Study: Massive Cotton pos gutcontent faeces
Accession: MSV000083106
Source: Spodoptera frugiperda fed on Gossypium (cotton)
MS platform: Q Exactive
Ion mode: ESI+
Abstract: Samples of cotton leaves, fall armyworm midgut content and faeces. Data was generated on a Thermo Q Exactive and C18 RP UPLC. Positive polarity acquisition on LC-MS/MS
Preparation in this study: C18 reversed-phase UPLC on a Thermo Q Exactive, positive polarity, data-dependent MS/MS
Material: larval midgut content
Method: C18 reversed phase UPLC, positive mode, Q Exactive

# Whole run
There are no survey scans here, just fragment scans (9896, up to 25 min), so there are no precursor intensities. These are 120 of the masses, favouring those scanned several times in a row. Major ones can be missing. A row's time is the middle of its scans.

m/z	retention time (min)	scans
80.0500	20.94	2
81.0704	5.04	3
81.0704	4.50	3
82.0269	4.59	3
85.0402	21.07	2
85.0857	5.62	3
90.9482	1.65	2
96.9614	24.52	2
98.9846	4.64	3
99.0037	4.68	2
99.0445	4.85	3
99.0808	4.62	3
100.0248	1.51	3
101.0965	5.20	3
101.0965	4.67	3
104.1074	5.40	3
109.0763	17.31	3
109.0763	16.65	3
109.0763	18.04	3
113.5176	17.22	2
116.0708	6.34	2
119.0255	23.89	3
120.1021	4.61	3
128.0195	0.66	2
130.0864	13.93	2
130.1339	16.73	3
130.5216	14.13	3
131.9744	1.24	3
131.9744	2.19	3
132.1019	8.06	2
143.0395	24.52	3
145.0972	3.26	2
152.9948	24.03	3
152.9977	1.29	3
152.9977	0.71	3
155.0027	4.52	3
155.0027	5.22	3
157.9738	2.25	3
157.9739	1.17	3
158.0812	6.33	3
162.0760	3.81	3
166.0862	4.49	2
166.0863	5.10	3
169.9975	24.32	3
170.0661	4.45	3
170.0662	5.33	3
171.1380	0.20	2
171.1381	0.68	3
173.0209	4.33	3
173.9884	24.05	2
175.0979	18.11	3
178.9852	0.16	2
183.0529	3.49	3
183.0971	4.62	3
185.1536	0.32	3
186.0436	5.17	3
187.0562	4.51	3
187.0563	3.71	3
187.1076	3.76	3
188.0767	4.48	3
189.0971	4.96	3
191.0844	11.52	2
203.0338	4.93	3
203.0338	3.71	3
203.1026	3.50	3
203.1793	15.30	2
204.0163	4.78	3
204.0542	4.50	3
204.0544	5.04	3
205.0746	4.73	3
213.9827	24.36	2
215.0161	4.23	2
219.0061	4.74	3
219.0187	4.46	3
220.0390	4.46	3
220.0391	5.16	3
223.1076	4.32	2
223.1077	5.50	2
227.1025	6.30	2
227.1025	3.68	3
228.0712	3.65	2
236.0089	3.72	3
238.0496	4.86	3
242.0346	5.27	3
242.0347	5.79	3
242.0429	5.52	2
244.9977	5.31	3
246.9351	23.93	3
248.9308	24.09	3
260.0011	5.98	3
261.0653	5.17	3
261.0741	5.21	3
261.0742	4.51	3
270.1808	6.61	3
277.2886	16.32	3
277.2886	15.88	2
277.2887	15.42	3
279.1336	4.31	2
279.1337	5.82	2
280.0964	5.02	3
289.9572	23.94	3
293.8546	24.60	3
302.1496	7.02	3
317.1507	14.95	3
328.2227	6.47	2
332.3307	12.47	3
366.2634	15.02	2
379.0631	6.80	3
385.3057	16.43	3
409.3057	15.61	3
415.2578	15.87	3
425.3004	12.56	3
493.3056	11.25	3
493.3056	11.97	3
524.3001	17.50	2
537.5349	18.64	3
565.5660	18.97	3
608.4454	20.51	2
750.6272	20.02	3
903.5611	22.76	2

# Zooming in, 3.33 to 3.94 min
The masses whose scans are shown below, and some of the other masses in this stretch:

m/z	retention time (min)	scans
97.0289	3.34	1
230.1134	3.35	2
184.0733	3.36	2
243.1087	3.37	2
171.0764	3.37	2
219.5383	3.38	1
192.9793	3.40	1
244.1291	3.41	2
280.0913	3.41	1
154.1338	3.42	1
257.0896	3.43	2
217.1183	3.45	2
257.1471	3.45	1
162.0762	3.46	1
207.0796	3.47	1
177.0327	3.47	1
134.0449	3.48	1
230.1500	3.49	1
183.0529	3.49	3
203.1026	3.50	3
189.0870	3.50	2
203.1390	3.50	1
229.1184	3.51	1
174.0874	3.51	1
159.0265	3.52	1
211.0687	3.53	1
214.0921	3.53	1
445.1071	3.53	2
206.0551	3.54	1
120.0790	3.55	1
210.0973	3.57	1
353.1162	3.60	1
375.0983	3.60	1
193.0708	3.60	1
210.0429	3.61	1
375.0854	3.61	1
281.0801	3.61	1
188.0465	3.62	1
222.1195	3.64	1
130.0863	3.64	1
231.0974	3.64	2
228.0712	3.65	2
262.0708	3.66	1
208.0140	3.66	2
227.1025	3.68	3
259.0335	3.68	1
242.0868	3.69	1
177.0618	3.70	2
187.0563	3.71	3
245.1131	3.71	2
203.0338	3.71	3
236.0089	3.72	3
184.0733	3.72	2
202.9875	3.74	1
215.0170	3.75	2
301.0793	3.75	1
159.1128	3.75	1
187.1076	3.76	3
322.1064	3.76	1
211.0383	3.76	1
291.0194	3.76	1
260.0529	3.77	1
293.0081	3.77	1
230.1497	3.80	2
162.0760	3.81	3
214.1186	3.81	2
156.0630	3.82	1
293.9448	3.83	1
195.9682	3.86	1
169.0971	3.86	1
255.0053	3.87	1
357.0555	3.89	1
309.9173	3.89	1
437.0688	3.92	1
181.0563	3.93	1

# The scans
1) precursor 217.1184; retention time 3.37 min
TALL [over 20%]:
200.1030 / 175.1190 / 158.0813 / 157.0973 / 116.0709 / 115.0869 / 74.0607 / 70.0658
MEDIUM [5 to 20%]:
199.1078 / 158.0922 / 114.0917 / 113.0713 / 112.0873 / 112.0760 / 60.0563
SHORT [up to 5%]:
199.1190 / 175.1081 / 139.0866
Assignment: C9H17N2O4+; most likely C9H16N2O4 as [M+H]+. No structure assigned. Class: Carboxylic acids and derivatives.
Candidates for C9H16N2O4 [M+H]+, with the chance of each: 2,5-Bis(acetylamino)pentanoic acid, CC(=O)NCCCC(NC(C)=O)C(=O)O: 12% | 5-amino-2-(diacetylamino)pentanoic acid, CC(=O)N(C(C)=O)C(CCCN)C(=O)O: 4% | none of these: 84%

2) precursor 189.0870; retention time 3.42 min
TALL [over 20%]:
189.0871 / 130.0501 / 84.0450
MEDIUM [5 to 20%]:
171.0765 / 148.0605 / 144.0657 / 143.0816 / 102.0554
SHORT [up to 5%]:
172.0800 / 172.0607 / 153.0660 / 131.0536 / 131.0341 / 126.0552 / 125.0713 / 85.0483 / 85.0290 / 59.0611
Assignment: C7H13N2O4+; most likely C7H12N2O4 as [M+H]+. No structure assigned.
Candidates for C7H12N2O4 [M+H]+, with the chance of each: 2-(1-aminoethylideneamino)pentanedioic acid, CC(N)=NC(CCC(=O)O)C(=O)O: 44% | 2-(ethyldiazenyl)pentanedioic acid, CCN=NC(CCC(=O)O)C(=O)O: 6% | 2-(methyliminomethylamino)pentanedioic acid, CN=CNC(CCC(=O)O)C(=O)O: 5% | none of these: 45%

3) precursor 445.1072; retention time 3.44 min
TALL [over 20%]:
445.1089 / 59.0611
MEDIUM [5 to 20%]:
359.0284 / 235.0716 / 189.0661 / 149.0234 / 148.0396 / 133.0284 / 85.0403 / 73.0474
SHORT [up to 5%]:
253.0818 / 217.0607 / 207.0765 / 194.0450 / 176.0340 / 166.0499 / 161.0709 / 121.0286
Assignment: Tentative formulas, best first: C17H21N2O12+ 0.59; C21H21N2O7S+ 0.13. Top candidate: [M+H]+ of C17H20N2O12. Low-mass fragments fit 85.0403 C3H5N2O+, 59.0611 C2H7N2+.

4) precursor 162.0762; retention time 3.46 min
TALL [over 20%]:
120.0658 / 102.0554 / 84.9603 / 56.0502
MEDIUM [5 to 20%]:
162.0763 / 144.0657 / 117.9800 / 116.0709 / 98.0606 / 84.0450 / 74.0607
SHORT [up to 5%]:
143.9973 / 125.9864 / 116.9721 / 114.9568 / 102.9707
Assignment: C6H12NO4+; most likely C6H11NO4 as [M+H]+. No structure assigned. Class: Carboxylic acids and derivatives.
Candidates for C6H11NO4 [M+H]+, with the chance of each: N-acetyl-threonine, CC(=O)NC(C(=O)O)C(C)O: 15% | O-acetyl-threonine, CC(=O)OC(C)C(N)C(=O)O: 5% | none of these: 80%

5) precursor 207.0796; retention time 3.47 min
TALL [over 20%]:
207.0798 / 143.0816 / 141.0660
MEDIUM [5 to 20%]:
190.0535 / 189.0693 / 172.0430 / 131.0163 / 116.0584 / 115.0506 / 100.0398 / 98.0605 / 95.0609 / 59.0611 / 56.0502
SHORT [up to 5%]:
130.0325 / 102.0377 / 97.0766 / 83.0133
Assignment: C7H15N2O3S+; most likely C7H14N2O3S as [M+H]+. No structure assigned. Class: Carboxylic acids and derivatives.

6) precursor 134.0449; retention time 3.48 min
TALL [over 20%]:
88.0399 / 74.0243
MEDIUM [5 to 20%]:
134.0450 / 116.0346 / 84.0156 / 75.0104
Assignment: Likely Aspartic acid, NC(CC(=O)O)C(=O)O (C4H7NO4, [M+H]+). Class: Carboxylic acids and derivatives.
Candidates for C4H7NO4 [M+H]+, with the chance of each: Aspartic acid, NC(CC(=O)O)C(=O)O: 70% | none of these: 30%

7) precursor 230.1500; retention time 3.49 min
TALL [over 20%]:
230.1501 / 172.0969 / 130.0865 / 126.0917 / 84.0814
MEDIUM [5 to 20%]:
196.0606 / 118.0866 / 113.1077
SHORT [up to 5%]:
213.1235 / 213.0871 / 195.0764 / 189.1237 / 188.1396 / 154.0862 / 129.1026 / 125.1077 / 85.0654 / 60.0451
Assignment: C10H20N3O3+; most likely C10H19N3O3 as [M+H]+. No structure assigned.
Candidates for C10H19N3O3 [M+H]+, with the chance of each: CC(=N)NCCCCC(NC(C)=O)C(=O)O (in silico): 18% | none of these: 82%

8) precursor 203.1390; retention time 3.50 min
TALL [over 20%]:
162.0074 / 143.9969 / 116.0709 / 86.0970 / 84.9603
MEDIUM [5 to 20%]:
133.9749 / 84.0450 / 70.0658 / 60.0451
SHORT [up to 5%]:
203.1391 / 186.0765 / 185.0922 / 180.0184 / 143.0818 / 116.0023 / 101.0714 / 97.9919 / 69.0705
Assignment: C9H19N2O3+; most likely C9H18N2O3 as [M+H]+. No structure assigned. Class: Carboxylic acids and derivatives.
Candidates for C9H18N2O3 [M+H]+, with the chance of each: Leu-ala, CC(C)CC(N)C(=O)NC(C)C(=O)O: 13% | Ala-Ile, CCC(C)C(NC(=O)C(C)N)C(=O)O: 5% | H-ile-ala-oh, CCC(C)C(N)C(=O)NC(C)C(=O)O: 5% | none of these: 77%

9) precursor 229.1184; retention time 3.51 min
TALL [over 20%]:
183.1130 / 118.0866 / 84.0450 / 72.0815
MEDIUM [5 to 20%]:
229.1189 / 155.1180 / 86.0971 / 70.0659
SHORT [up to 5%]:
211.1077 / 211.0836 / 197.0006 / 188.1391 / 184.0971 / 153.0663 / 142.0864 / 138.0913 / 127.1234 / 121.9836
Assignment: The ion is C10H17N2O4+. Class: Carboxylic acids and derivatives.
Candidates for C10H16N2O4 [M+H]+, with the chance of each: Pyroglutamylvaline, CC(C)C(NC(=O)C1CCC(=O)N1)C(=O)O: 29% | 3-(3,6-dioxo-5-propan-2-ylpiperazin-2-yl)propanoic acid, CC(C)C1NC(=O)C(CCC(=O)O)NC1=O: 7% | none of these: 64%

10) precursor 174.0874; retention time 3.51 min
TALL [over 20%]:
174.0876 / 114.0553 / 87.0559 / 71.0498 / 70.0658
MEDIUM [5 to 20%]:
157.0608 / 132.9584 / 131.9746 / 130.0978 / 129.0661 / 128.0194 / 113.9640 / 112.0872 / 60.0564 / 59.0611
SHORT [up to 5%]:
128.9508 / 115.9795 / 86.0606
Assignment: C6H12N3O3+; most likely C6H11N3O3 as [M+H]+. No structure assigned.
Candidates for C6H11N3O3 [M+H]+, with the chance of each: 2-oxoarginine, N=C(N)NCCCC(=O)C(=O)O: 18% | none of these: 82%

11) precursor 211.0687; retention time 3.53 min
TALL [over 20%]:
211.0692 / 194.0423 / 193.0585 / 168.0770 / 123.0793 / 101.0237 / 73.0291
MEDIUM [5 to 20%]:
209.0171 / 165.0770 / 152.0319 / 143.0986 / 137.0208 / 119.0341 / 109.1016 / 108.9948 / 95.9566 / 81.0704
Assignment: Elutes with scan 2, and the two masses fit one molecule, C7H12N2O4, as [M+H]+ there and [M+Na]+ here. The ion is then C7H12N2NaO4+.

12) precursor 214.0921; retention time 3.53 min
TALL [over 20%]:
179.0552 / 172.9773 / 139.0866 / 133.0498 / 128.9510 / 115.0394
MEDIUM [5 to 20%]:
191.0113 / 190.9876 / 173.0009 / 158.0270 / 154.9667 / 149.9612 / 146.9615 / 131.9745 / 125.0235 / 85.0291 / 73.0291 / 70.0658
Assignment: Tentatively Gluconic acid, O=C(O)C(O)C(O)C(O)C(O)CO or a related isomer (C6H12O7, [M+NH4]+).
Candidates for C6H12O7 [M+NH4]+, with the chance of each: Gluconic acid, O=C(O)C(O)C(O)C(O)C(O)CO: 45% | 2,3,4,4,5-pentahydroxyhexanoic acid, CC(O)C(O)(O)C(O)C(O)C(=O)O: 6% | 2,3,4,4,6-pentahydroxyhexanoic acid, O=C(O)C(O)C(O)C(O)(O)CCO: 4% | [(3S)-1,2,2,4,5-pentahydroxypentan-3-yl] formate, O=COC(C(O)CO)C(O)(O)CO: 4% | none of these: 41%

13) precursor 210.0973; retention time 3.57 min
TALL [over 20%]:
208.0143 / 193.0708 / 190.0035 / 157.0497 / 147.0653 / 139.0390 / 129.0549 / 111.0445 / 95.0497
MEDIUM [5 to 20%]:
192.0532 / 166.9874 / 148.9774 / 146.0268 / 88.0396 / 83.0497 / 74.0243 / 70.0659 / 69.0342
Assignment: [M+NH4]+ of C7H12O6; best candidate, uncertain: Quinic acid, O=C(O)C1(O)CC(O)C(O)C(O)C1. Class: Organooxygen compounds.
Candidates for C7H12O6 [M+NH4]+, with the chance of each: Quinic acid, O=C(O)C1(O)CC(O)C(O)C(O)C1: 52% | 1,2,4,5-tetrahydroxycyclohexane-1-carboxylic acid, O=C(O)C1(O)CC(O)C(O)CC1O: 5% | 1,2,3,4-tetrahydroxycyclohexane-1-carboxylic acid, O=C(O)C1(O)CCC(O)C(O)C1O: 4% | 2,3,5,6-tetrahydroxycyclohexane-1-carboxylic acid, O=C(O)C1C(O)C(O)CC(O)C1O: 3% | none of these: 36%

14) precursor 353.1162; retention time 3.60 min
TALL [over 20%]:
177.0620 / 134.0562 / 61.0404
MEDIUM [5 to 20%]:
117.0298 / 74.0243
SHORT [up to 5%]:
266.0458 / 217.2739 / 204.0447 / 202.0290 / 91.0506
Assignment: The ion is C8H17N8O8+. Class: Carboxylic acids and derivatives.

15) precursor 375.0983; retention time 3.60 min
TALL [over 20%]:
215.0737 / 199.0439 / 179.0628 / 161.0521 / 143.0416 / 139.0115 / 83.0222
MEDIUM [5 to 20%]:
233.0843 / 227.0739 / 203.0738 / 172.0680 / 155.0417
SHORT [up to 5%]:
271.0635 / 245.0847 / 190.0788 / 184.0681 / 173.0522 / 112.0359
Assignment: [2M+Na]+ of C4H8N4O4; best candidate, uncertain: Allantoic acid, NC(=O)NC(NC(N)=O)C(=O)O. This ion alone may not settle the call.

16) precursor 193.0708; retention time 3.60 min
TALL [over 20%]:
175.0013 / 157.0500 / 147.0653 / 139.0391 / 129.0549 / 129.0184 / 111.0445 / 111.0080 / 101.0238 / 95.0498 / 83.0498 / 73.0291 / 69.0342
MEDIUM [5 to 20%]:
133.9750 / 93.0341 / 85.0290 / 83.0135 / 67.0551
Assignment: Elutes with scan 13, and together they fit one molecule, C7H12O6, as [M+NH4]+ there and [M+H]+ here. That would make the ion C7H13O6+.

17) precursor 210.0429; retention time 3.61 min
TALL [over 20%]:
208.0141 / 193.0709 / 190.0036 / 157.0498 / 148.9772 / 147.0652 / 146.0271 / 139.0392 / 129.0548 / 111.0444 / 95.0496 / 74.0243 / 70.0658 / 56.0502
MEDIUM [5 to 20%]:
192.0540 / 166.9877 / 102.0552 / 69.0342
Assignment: Neutral losses: CH2O2 + H2O to 146.0271. Low-mass fragments fit 129.0548 C6H9O3+, 95.0496 C6H7O+, 74.0243 C2H4NO2+, 70.0658 C4H8N+, 56.0502 C3H6N+. Often a marker: 70.0658 (proline immonium); isomers are possible.

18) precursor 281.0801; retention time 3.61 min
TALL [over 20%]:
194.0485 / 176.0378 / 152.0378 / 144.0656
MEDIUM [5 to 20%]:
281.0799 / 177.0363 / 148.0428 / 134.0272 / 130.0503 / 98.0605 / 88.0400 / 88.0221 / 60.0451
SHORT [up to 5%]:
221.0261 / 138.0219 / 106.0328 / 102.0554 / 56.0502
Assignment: C9H17N2O6S+; most likely C9H16N2O6S as [M+H]+. No structure assigned.
Candidates for C9H16N2O6S [M+H]+, with the chance of each: 2-acetamido-4-(2-amino-2-carboxyethyl)sulfinylbutanoic acid, CC(=O)NC(CCS(=O)CC(N)C(=O)O)C(=O)O (in silico): 17% | none of these: 83%

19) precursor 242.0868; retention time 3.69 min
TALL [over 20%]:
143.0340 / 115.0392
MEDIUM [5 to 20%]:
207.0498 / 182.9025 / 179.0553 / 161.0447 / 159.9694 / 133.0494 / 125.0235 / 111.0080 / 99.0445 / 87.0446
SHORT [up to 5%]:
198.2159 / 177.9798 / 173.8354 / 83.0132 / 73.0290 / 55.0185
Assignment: C7H16NO8+; most likely C7H12O8 as [M+NH4]+. No structure assigned.
Candidates for C7H12O8 [M+NH4]+, with the chance of each: 2,3,5-trihydroxy-4-methoxyhexanedioic acid, COC(C(O)C(=O)O)C(O)C(O)C(=O)O: 5% | O=COCC(O)C(O)C(O)C(O)C(=O)O (in silico): 5% | 2,3,4-trihydroxy-5-methoxyhexanedioic acid, COC(C(=O)O)C(O)C(O)C(O)C(=O)O (in silico): 3% | none of these: 87%

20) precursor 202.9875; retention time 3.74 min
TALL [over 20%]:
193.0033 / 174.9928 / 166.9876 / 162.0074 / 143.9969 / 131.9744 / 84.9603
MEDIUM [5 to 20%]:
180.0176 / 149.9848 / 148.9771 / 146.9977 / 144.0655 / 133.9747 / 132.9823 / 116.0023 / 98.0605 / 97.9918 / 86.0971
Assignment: Probably not a sample metabolite as such: calcium adduct ion, CaC6H3N4O2+.

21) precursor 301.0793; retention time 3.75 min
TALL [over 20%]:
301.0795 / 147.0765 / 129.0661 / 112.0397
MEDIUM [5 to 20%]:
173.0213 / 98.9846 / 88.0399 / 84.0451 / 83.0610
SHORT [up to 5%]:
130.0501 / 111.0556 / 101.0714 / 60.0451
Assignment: The ion is C8H18N2O8P+. This ion alone may not settle the call.

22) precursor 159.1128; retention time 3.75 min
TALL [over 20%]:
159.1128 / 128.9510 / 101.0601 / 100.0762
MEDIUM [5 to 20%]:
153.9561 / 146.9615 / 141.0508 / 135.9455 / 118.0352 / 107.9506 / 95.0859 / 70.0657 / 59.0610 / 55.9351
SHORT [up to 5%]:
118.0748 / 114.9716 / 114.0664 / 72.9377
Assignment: Best ion formula, uncertain: C7H15N2O2+. The call may need more than this one scan.

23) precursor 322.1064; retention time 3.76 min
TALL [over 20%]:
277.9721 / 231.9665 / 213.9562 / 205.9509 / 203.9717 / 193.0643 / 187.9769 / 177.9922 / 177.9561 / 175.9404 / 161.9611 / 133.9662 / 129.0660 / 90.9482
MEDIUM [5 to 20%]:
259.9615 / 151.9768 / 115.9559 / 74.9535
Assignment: Probably not a sample metabolite as such: iron adduct ion, FeC12H26O6+.

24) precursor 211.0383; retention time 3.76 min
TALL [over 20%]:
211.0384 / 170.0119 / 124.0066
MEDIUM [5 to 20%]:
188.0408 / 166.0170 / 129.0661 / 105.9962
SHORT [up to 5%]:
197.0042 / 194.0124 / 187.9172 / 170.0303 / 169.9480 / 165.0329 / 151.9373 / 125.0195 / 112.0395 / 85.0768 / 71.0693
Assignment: Best ion formula, uncertain: C5H11N2O5S+.

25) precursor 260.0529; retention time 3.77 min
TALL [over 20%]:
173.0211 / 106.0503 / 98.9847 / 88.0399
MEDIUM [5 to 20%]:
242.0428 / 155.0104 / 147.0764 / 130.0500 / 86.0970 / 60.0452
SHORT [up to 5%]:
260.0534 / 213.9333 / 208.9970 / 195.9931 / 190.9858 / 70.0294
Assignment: [M+H]+ of C6H14NO8P; best candidate, uncertain: glycero-3-phosphoserine, NC(COP(=O)(O)OCC(O)CO)C(=O)O.
Candidates for C6H14NO8P [M+H]+, with the chance of each: glycero-3-phosphoserine, NC(COP(=O)(O)OCC(O)CO)C(=O)O: 64% | NC(COP(=O)(O)OC(CO)CO)C(=O)O: 5% | none of these: 31%

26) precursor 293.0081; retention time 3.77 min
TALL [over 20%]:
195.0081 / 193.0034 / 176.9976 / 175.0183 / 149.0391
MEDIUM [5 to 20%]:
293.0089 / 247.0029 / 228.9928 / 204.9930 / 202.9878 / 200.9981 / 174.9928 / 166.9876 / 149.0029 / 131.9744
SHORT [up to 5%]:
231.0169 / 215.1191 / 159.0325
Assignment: Tentative formulas, best first: C8H11N2O6P2+ 0.21. Neutral losses: CH2O2 to 247.0029.

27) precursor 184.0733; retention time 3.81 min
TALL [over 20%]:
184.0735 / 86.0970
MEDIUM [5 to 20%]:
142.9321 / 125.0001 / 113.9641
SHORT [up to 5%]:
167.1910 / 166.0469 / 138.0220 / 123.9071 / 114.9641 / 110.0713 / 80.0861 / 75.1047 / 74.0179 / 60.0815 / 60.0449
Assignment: The ion is C5H15NO4P+.

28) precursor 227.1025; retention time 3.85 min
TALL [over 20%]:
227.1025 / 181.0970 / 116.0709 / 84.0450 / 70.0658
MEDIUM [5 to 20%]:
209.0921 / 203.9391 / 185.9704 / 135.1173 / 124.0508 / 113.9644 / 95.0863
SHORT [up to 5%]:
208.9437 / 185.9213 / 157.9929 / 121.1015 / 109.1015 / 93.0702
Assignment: The ion is C10H15N2O4+. Class: Carboxylic acids and derivatives.

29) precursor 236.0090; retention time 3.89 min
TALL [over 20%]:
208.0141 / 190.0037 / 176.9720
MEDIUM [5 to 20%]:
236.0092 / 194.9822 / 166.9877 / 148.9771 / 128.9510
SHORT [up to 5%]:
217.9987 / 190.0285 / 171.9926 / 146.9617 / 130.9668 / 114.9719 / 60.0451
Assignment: Likely inorganic or metal-containing ion.

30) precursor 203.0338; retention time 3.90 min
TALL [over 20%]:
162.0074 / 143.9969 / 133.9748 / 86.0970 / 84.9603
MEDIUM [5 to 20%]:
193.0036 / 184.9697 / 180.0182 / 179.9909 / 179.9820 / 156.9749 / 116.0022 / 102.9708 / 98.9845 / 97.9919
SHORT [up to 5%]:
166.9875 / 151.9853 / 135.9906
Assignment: Probably not a sample metabolite as such: calcium adduct ion, CaC5H11N2O4+.

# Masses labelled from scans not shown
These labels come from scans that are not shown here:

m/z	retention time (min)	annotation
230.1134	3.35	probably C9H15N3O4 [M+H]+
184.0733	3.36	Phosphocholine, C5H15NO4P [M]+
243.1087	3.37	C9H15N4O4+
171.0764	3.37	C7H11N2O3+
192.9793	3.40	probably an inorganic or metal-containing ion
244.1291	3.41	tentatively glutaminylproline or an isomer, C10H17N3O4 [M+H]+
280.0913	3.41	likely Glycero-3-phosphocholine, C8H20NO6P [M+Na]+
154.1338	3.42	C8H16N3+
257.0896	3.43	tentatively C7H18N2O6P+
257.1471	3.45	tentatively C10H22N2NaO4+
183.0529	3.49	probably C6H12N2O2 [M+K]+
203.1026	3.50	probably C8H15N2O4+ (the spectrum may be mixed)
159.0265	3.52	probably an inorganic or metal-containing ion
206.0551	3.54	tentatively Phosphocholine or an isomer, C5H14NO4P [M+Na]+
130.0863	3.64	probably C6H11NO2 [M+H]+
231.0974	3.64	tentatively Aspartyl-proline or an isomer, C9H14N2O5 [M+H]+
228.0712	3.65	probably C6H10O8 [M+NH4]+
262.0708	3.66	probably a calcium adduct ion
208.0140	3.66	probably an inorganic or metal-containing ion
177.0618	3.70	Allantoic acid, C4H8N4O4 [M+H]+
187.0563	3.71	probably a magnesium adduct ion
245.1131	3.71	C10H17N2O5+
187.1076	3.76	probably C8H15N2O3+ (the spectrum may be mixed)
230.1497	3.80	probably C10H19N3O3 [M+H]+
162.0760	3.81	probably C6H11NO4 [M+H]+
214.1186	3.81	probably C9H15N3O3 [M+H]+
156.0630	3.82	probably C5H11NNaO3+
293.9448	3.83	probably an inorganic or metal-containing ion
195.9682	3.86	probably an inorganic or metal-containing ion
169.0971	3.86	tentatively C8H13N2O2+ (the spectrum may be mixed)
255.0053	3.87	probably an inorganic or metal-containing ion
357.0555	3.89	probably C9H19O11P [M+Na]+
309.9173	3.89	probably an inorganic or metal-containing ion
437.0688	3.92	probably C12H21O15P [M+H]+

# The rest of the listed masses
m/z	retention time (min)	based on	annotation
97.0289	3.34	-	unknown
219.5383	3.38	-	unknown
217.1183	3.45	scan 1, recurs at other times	probably C9H16N2O4 [M+H]+ (perhaps background, or a peak's tail)
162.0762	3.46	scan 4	probably C6H11NO4 [M+H]+
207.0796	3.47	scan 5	probably C7H14N2O3S [M+H]+
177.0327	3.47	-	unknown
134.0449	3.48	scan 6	likely Aspartic acid, C4H7NO4 [M+H]+
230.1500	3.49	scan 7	probably C10H19N3O3 [M+H]+
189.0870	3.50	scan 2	probably C7H12N2O4 [M+H]+
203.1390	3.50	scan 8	probably C9H18N2O3 [M+H]+
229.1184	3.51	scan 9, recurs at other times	C10H17N2O4+ (perhaps background, or a peak's tail)
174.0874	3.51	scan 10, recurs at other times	probably C6H11N3O3 [M+H]+ (perhaps background, or a peak's tail)
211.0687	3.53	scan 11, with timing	probably [M+Na]+ of the molecule that gives 189.0870 (C7H12N2O4)
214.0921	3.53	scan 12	tentatively Gluconic acid or an isomer, C6H12O7 [M+NH4]+
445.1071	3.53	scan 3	unknown
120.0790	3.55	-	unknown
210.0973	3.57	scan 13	tentatively Quinic acid, C7H12O6 [M+NH4]+
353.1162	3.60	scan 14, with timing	probably [2M+H]+ of the molecule that gives 375.0983 (tentatively Allantoic acid)
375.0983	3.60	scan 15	tentatively Allantoic acid, C4H8N4O4 [2M+Na]+
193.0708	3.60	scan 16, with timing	probably [M+H]+ of the molecule that gives 210.0973 (tentatively Quinic acid)
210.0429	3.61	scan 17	unknown
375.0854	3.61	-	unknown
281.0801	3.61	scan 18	probably C9H16N2O6S [M+H]+
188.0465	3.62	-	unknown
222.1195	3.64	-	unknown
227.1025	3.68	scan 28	C10H15N2O4+
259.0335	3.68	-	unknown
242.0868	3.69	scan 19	probably C7H12O8 [M+NH4]+
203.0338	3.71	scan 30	probably a calcium adduct ion
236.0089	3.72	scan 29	probably an inorganic or metal-containing ion
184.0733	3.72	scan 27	C5H15NO4P+
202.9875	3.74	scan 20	probably a calcium adduct ion
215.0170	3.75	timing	probably [M+K]+ of the molecule that gives 177.0618 (Allantoic acid)
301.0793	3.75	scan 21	probably C8H18N2O8P+
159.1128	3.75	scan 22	tentatively C7H15N2O2+
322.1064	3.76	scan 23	probably an iron adduct ion
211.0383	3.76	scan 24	tentatively C5H11N2O5S+
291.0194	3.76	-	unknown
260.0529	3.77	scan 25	tentatively glycero-3-phosphoserine, C6H14NO8P [M+H]+
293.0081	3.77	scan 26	unknown
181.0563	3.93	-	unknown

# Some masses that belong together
- At 3.50 min, 2 masses probably come from one molecule, C7H12N2O4: 189.0870 [M+H]+ and 211.0687 [M+Na]+.
- At 3.57 min, 2 masses probably come from one molecule, tentatively Quinic acid (C7H12O6): 210.0973 [M+NH4]+ and 193.0708 [M+H]+.
- At 3.60 min, 2 masses probably come from one molecule, tentatively Allantoic acid (C4H8N4O4): 375.0983 [2M+Na]+ and 353.1162 [2M+H]+.
- At 3.70 min, 2 masses probably come from one molecule, Allantoic acid (C4H8N4O4): 177.0618 [M+H]+ and 215.0170 [M+K]+.